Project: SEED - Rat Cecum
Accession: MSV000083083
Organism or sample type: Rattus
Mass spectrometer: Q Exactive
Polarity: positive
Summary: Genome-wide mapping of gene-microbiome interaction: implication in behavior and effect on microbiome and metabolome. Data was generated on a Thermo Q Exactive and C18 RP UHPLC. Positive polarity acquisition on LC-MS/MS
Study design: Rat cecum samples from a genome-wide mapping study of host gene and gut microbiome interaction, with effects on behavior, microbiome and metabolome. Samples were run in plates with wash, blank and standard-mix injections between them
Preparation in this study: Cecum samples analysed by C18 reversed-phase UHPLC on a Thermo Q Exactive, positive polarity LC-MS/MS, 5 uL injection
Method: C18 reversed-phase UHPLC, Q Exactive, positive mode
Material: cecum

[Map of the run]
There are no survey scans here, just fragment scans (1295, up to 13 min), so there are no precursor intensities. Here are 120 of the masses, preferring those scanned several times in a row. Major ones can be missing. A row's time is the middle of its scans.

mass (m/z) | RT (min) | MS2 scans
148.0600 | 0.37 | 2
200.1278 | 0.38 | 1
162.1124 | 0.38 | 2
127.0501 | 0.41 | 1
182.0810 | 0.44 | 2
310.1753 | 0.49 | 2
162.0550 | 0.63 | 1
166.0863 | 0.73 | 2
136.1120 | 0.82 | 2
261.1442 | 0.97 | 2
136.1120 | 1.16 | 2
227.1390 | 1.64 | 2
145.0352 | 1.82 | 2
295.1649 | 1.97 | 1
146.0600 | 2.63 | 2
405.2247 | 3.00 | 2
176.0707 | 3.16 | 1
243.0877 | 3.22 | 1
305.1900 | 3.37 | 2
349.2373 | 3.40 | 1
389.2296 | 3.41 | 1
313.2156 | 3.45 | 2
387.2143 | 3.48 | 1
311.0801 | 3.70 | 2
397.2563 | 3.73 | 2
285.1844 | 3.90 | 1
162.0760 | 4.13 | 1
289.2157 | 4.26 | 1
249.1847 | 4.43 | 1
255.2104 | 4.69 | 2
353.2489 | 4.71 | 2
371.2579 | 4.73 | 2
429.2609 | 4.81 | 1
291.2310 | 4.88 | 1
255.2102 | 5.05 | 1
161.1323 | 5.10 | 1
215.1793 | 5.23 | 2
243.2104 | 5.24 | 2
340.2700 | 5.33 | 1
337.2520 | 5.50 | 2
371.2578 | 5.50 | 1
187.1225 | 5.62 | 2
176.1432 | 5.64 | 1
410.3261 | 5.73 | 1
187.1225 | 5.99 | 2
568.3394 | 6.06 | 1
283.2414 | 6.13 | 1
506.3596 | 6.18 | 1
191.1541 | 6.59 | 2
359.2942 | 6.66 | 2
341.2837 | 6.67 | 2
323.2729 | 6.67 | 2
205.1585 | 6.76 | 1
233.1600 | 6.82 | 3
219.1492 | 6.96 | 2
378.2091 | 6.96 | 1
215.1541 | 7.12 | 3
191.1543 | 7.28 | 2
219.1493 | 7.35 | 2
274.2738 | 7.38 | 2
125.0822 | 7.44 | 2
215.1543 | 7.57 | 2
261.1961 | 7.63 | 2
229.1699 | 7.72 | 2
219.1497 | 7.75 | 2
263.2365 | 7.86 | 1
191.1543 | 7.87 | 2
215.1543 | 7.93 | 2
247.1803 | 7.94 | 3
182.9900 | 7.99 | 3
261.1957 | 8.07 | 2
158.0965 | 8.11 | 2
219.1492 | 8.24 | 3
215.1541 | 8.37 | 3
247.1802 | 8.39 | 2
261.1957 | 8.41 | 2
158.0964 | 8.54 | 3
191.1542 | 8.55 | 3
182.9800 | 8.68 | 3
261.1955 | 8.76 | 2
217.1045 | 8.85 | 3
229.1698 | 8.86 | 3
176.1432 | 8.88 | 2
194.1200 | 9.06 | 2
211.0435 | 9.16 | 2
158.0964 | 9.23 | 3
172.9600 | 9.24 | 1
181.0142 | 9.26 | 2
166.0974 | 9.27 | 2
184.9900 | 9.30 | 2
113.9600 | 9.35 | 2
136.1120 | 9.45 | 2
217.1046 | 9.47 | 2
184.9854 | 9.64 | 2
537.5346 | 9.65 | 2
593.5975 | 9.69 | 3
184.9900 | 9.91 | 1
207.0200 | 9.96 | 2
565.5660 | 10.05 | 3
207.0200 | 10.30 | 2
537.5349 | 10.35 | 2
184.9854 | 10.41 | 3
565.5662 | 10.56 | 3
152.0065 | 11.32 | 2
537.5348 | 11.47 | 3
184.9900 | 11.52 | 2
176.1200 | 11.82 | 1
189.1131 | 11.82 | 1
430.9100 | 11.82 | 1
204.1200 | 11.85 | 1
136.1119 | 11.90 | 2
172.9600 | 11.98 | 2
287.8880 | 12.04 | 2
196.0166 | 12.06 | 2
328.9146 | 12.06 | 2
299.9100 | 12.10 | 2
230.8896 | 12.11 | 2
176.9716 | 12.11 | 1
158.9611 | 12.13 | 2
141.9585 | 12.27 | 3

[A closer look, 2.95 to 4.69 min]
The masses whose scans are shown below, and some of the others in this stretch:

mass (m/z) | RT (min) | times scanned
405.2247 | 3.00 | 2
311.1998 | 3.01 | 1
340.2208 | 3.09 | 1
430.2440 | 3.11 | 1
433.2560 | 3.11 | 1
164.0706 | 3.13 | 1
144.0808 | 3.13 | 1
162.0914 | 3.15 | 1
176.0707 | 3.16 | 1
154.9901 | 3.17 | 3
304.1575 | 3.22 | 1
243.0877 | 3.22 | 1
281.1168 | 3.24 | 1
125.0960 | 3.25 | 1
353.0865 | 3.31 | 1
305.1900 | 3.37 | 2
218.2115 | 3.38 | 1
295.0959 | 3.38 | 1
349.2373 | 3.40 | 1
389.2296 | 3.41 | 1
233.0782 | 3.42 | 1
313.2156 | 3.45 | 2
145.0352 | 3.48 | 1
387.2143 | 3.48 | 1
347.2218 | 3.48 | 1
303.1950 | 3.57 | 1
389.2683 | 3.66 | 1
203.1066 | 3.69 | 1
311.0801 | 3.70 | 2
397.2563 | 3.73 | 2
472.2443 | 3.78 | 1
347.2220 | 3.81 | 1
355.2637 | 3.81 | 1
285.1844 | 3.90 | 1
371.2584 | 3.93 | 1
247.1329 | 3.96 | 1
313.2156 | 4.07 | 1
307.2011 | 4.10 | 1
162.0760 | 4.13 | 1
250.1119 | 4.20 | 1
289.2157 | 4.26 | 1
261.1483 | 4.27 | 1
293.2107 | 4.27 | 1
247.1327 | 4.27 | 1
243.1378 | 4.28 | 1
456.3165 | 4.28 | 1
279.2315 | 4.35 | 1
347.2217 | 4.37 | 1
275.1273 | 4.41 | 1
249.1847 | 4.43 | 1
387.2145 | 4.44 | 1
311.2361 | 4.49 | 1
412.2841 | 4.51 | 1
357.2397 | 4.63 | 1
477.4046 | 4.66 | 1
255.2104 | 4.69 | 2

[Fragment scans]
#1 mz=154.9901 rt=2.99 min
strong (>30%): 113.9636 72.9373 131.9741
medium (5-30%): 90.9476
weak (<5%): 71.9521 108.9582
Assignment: Reads as inorganic or metal-containing ion.

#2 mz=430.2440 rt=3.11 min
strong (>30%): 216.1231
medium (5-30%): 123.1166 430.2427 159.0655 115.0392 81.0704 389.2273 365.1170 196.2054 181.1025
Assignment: Likely COC(=O)CCC(=O)OCCN1C(C)(C)CC(OC(=O)CCC(=O)OC)CC1(C)C (C21H35NO8, [M+H]+).
Ranked candidates for C21H35NO8 [M+H]+: COC(=O)CCC(=O)OCCN1C(C)(C)CC(OC(=O)CCC(=O)OC)CC1(C)C: 0.75; something else: 0.25
Assigned peaks: m/z 430.2427 C21H36NO8+ (precursor); m/z 216.1231 C10H18NO4+; m/z 196.2054 C13H26N+; m/z 159.0655 C7H11O4+; m/z 123.1166 C9H15+; m/z 115.0392 C5H7O3+; m/z 81.0704 C6H9+

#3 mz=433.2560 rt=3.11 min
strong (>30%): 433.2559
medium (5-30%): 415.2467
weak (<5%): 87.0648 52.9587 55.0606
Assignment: Ion formula probably C23H38NaO6+.

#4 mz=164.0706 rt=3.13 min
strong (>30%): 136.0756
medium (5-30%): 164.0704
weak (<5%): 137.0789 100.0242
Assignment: The ion is C9H10NO2+. This scan alone may not settle the call.
Assigned peaks: m/z 164.0704 C9H10NO2+ (precursor); m/z 136.0756 C8H10NO+ (loss of CO)

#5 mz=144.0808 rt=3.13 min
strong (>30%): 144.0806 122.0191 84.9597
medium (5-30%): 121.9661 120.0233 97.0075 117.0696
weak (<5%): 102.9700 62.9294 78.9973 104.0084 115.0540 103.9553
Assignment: The ion is C10H10N+. This ion alone may not settle the call. Much of the strong signal is not assigned to this ion.

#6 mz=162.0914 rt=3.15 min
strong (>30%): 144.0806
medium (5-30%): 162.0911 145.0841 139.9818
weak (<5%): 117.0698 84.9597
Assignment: Likely Indole-3-ethanol, OCCc1c[nH]c2ccccc12 (C10H11NO, [M+H]+).
Ranked candidates for C10H11NO [M+H]+: Indole-3-ethanol, OCCc1c[nH]c2ccccc12: 0.73; something else: 0.27
Assigned peaks: m/z 162.0911 C10H12NO+ (precursor); m/z 144.0806 C10H10N+ (loss of H2O)

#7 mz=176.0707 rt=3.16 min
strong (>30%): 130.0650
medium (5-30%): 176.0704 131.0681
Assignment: C10H10NO2+; most likely C10H9NO2 as [M+H]+. No structure assigned.
Ranked candidates for C10H9NO2 [M+H]+: Indole-3-acetic acid, O=C(O)Cc1c[nH]c2ccccc12: 0.34; something else: 0.66
Assigned peaks: m/z 176.0704 C10H10NO2+ (precursor); m/z 130.0650 C9H8N+ (loss of CH2O2)

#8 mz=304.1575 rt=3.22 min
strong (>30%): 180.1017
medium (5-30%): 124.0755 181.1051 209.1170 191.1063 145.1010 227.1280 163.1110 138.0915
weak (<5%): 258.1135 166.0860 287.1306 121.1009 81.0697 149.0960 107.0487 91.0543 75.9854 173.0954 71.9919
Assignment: The ion is C14H26NO4S+. This scan alone may not settle the call.
Assigned peaks: m/z 227.1280 C12H19O4+ (loss of C2H7NS); m/z 209.1170 C12H17O3+; m/z 191.1063 C12H15O2+; m/z 180.1017 C10H14NO2+; m/z 163.1110 C11H15O+; m/z 145.1010 C11H13+

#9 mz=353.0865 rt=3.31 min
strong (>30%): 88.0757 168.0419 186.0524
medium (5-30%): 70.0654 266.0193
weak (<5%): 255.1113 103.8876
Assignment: Reads as metal adduct ion.

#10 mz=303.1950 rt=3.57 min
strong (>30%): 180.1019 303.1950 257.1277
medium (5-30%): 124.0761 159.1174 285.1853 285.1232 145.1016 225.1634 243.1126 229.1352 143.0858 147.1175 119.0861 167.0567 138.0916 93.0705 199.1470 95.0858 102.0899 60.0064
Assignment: Ion formula probably C19H27O3+. This scan alone may not settle the call. Much of the strong signal is not assigned to this ion.

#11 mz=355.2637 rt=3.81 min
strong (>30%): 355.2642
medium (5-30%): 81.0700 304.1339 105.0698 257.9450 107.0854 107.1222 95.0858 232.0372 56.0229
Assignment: Ion formula probably C24H35O2+. This scan alone may not settle the call.

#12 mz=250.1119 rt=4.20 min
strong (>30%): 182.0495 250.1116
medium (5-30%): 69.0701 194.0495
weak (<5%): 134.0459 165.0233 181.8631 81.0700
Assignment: [M+H]+ of C11H15N5S; best candidate, uncertain: N-(3-methylbut-2-enyl)-2-methylsulfanyl-7H-purin-6-amine, CSc1nc(NCC=C(C)C)c2[nH]cnc2n1.
Ranked candidates for C11H15N5S [M+H]+: N-(3-methylbut-2-enyl)-2-methylsulfanyl-7H-purin-6-amine, CSc1nc(NCC=C(C)C)c2[nH]cnc2n1: 0.62; something else: 0.38
Assigned peaks: m/z 250.1116 C11H16N5S+ (precursor); m/z 194.0495 C7H8N5S+ (loss of C4H8); m/z 182.0495 C6H8N5S+ (loss of C5H8); m/z 69.0701 C5H9+

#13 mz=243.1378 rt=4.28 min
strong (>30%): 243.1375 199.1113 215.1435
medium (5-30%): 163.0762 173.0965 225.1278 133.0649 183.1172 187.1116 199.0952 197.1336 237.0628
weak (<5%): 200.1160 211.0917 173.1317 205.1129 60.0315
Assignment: The ion is C16H19O2+.
Ranked candidates for C16H20O3 [M+H-H2O]+: C=C1OC2(O)CC3(C)C=COC=CC3(C)CC2=C1C: 0.06; CC(C=Cc1c(C)cc(O)c(C)c1C)=CCC(=O)O: 0.06; something else: 0.88
Assigned peaks: m/z 243.1375 C16H19O2+ (precursor); m/z 225.1278 C16H17O+ (loss of H2O); m/z 215.1435 C15H19O+ (loss of CO); m/z 199.1113 C14H15O+ (loss of C2H4O); m/z 187.1116 C13H15O+ (loss of C3H4O); m/z 183.1172 C14H15+ (loss of C2H4O2); m/z 173.1317 C13H17+ (loss of C3H2O2); m/z 173.0965 C12H13O+ (loss of C4H6O); m/z 163.0762 C10H11O2+ (loss of C6H8); m/z 133.0649 C9H9O+

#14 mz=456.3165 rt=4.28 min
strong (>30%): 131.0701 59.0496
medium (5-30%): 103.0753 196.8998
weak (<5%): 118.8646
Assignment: C21H46NO9+; most likely C21H42O9 as [M+NH4]+. No structure assigned. Class: Organooxygen compounds.
Ranked candidates for C21H42O9 [M+NH4]+: CC(O)COC(C)COC(C)COC(C)COC(C)COC(C)COC(C)C(=O)O (in silico): 0.15; CC(O)COC(C)COC(C)COC(C)COC(C)COC(C)COCCC(=O)O: 0.05; something else: 0.80
Assigned peaks: m/z 131.0701 C6H11O3+; m/z 103.0753 C5H11O2+; m/z 59.0496 C3H7O+

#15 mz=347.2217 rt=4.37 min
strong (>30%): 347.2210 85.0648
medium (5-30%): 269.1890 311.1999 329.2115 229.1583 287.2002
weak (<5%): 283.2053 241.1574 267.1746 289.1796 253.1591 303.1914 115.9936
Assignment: C21H31O4+; most likely C21H30O4 as [M+H]+. No structure assigned.
Ranked candidates for C21H30O4 [M+H]+: CC(=O)C1CCC2C3=CC(=O)C4CC(O)CCC4(C)C3C(O)CC12C: 0.11; CC(=O)C1CCC2C3=CC(=O)C4CC(O)C(O)CC4(C)C3CCC12C: 0.06; CC(=O)C1CCC2C3C(=O)C=C4CC(O)CCC4(C)C3C(O)CC12C: 0.05; CC(=O)C1CCC2C3CC(O)C4=CC(=O)CC(O)C4(C)C3CCC12C: 0.04; something else: 0.74
Assigned peaks: m/z 347.2210 C21H31O4+ (precursor); m/z 329.2115 C21H29O3+ (loss of H2O); m/z 311.1999 C21H27O2+ (loss of 2 H2O); m/z 289.1796 C18H25O3+ (loss of C3H6O); m/z 287.2002 C19H27O2+ (loss of C2H4O2); m/z 283.2053 C20H27O+ (loss of CH2O2 + H2O); m/z 269.1890 C19H25O+ (loss of C2H6O3); m/z 267.1746 C19H23O+; m/z 253.1591 C18H21O+; m/z 229.1583 C16H21O+; m/z 85.0648 C5H9O+

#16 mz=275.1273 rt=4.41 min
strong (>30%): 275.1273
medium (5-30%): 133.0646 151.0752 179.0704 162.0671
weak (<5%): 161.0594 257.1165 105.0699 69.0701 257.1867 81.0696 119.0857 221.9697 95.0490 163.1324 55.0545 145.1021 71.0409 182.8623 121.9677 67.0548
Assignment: The ion is C16H19O4+.
Assigned peaks: m/z 275.1273 C16H19O4+ (precursor); m/z 257.1165 C16H17O3+ (loss of H2O); m/z 179.0704 C10H11O3+ (loss of C6H8O); m/z 162.0671 C10H10O2+•; m/z 161.0594 C10H9O2+; m/z 151.0752 C9H11O2+; m/z 145.1021 C11H13+; m/z 133.0646 C9H9O+; m/z 119.0857 C9H11+; m/z 105.0699 C8H9+; m/z 95.0490 C6H7O+; m/z 81.0696 C6H9+; m/z 69.0701 C5H9+; m/z 67.0548 C5H7+; m/z 55.0545 C4H7+

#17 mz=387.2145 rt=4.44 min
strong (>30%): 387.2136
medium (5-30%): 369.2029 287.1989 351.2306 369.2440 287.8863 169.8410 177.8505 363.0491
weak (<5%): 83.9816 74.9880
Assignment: Ion formula probably C21H32NaO5+.

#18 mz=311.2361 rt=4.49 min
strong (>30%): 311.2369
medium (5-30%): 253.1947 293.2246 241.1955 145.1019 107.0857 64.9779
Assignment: Ion formula probably C22H31O+.
Ranked candidates: CC12CCC(O)CC1CCC1C2CCC23CC=CC(=O)C2CCC13 as [M+H-H2O]+: 0.22; CC12CCC(O)CC1CCC1C2CCC23C=CC(=O)CC2CCC13 as [M+H-H2O]+: 0.10; C#CCC12CCC(=C)C=C1CCC1C2CCC2(C)C(O)CCC12 as [M+H]+: 0.06; CC12CCC(O)CC1CCC1C2CCC23CC(=O)C=CC2CCC13 as [M+H-H2O]+: 0.05; something else: 0.57
Assigned peaks: m/z 311.2369 C22H31O+ (precursor); m/z 253.1947 C19H25+ (loss of C3H6O); m/z 241.1955 C18H25+ (loss of C4H6O); m/z 145.1019 C11H13+; m/z 107.0857 C8H11+

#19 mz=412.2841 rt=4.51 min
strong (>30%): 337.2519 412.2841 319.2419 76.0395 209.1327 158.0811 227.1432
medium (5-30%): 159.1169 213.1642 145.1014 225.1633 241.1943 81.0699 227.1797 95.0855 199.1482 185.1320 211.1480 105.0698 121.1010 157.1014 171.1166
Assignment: The ion is C26H38NO3+. Class: Steroids and steroid derivatives.
Assigned peaks: m/z 412.2841 C26H38NO3+ (precursor); m/z 337.2519 C24H33O+ (loss of C2H5NO2); m/z 319.2419 C24H31+ (loss of C2H7NO3); m/z 241.1943 C18H25+; m/z 227.1797 C17H23+; m/z 227.1432 C16H19O+; m/z 225.1633 C17H21+; m/z 213.1642 C16H21+; m/z 211.1480 C16H19+; m/z 209.1327 C16H17+; m/z 199.1482 C15H19+; m/z 185.1320 C14H17+; m/z 171.1166 C13H15+; m/z 159.1169 C12H15+; m/z 158.0811 C7H12NO3+; m/z 157.1014 C12H13+; m/z 145.1014 C11H13+; m/z 121.1010 C9H13+; m/z 105.0698 C8H9+; m/z 95.0855 C7H11+; m/z 81.0699 C6H9+; m/z 76.0395 C2H6NO2+

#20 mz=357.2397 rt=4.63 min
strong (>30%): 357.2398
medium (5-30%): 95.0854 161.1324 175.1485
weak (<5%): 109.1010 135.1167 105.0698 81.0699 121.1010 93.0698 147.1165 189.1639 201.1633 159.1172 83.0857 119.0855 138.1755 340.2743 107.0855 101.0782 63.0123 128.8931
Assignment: Ion formula probably C21H34NaO3+. This scan alone may not settle the call.
Ranked candidates for C21H34O3 [M+Na]+: CC(=O)C1CCC2C3CC(O)C4CC(O)CCC4(C)C3CCC12C: 0.11; 5alpha-pregnan-3alpha,11beta-diol-20-one, CC(=O)C1CCC2C3CCC4CC(O)CCC4(C)C3C(O)CC12C: 0.04; CC(=O)C1(O)CCC2C3CCC4CC(O)CCC4(C)C3CCC21C: 0.03; something else: 0.82
Assigned peaks: m/z 357.2398 C21H34NaO3+ (precursor); m/z 201.1633 C15H21+; m/z 189.1639 C14H21+; m/z 175.1485 C13H19+; m/z 161.1324 C12H17+; m/z 159.1172 C12H15+; m/z 147.1165 C11H15+; m/z 135.1167 C10H15+; m/z 121.1010 C9H13+; m/z 119.0855 C9H11+; m/z 109.1010 C8H13+; m/z 107.0855 C8H11+; m/z 105.0698 C8H9+; m/z 95.0854 C7H11+; m/z 93.0698 C7H9+; m/z 83.0857 C6H11+; m/z 81.0699 C6H9+

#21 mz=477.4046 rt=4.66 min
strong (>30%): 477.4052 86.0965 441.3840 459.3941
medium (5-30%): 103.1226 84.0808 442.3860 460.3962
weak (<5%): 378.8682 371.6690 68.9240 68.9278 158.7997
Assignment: C29H53N2O3+; most likely C29H52N2O3 as [M+H]+. No structure assigned. Class: Steroids and steroid derivatives.
Ranked candidates for C29H52N2O3 [M+H]+: CC(CCC(=O)NCCCCCN)C1CCC2C3CC(O)C4CC(O)CCC4(C)C3CCC12C (in silico): 0.10; CC(CCC(=O)NCCCN(C)C)C1CCC2C3CCC4CC(O)CCC4(C)C3CC(O)C12C: 0.05; something else: 0.85
Assigned peaks: m/z 477.4052 C29H53N2O3+ (precursor); m/z 459.3941 C29H51N2O2+ (loss of H2O); m/z 441.3840 C29H49N2O+ (loss of 2 H2O); m/z 103.1226 C5H15N2+; m/z 86.0965 C5H12N+; m/z 84.0808 C5H10N+

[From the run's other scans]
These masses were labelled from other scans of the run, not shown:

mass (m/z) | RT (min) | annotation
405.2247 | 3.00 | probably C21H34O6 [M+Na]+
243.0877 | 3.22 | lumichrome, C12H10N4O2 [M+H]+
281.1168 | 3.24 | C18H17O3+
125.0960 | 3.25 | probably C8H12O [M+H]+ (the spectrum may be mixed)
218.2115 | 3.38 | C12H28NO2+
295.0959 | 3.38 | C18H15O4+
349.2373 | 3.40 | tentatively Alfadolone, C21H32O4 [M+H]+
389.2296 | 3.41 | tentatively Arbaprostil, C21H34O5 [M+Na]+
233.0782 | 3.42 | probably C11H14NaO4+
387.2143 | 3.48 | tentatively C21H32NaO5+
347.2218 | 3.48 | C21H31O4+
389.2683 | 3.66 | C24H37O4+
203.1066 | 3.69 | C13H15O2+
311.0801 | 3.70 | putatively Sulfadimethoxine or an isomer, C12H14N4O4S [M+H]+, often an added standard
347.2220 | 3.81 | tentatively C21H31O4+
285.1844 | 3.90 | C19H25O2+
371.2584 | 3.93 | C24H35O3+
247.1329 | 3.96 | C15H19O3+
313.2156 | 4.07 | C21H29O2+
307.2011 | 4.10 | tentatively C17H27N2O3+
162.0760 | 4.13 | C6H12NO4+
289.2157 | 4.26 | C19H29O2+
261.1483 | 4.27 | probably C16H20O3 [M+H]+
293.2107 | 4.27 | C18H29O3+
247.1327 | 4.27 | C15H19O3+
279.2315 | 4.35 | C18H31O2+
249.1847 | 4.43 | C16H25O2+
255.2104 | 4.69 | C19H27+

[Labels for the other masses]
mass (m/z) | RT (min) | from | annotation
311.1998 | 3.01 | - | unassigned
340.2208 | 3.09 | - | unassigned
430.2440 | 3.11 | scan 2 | likely COC(=O)CCC(=O)OCCN1C(C)(C)CC(OC(=O)CCC(=O)OC)CC1(C)C, C21H35NO8 [M+H]+, usually a lab contaminant
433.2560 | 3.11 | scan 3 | tentatively C23H38NaO6+
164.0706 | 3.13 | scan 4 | probably C9H10NO2+
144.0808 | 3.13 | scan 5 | probably C10H10N+ (the spectrum may be mixed)
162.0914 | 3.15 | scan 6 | likely Indole-3-ethanol, C10H11NO [M+H]+
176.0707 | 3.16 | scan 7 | probably C10H9NO2 [M+H]+
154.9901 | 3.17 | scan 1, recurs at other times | probably an inorganic or metal-containing ion (perhaps background, or a peak's tail)
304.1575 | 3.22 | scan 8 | probably C14H26NO4S+
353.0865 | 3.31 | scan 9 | probably a metal adduct ion
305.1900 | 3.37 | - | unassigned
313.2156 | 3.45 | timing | probably [M+H-2H2O]+ of the molecule that gives 349.2373 (tentatively Alfadolone)
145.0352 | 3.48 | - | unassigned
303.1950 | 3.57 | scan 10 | tentatively C19H27O3+ (the spectrum may be mixed)
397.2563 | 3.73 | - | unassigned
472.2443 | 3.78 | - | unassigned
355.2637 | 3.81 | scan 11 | tentatively C24H35O2+
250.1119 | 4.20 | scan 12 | tentatively N-(3-methylbut-2-enyl)-2-methylsulfanyl-7H-purin-6-amine, C11H15N5S [M+H]+
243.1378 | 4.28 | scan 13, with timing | probably [M+H-H2O]+ of the molecule that gives 261.1483 (C16H20O3)
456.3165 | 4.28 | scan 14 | probably C21H42O9 [M+NH4]+
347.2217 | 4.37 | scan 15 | probably C21H30O4 [M+H]+
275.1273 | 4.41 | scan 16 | C16H19O4+
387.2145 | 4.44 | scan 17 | tentatively C21H32NaO5+
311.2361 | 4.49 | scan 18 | tentatively C22H31O+
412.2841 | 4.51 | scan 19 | C26H38NO3+
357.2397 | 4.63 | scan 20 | tentatively C21H34NaO3+
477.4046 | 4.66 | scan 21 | probably C29H52N2O3 [M+H]+

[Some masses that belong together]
- At 3.40 min, 2 masses probably come from one molecule, tentatively Alfadolone (C21H32O4): 349.2373 [M+H]+ and 313.2156 [M+H-2H2O]+.
- At 4.27 min, 2 masses probably come from one molecule, C16H20O3: 261.1483 [M+H]+ and 243.1378 [M+H-H2O]+.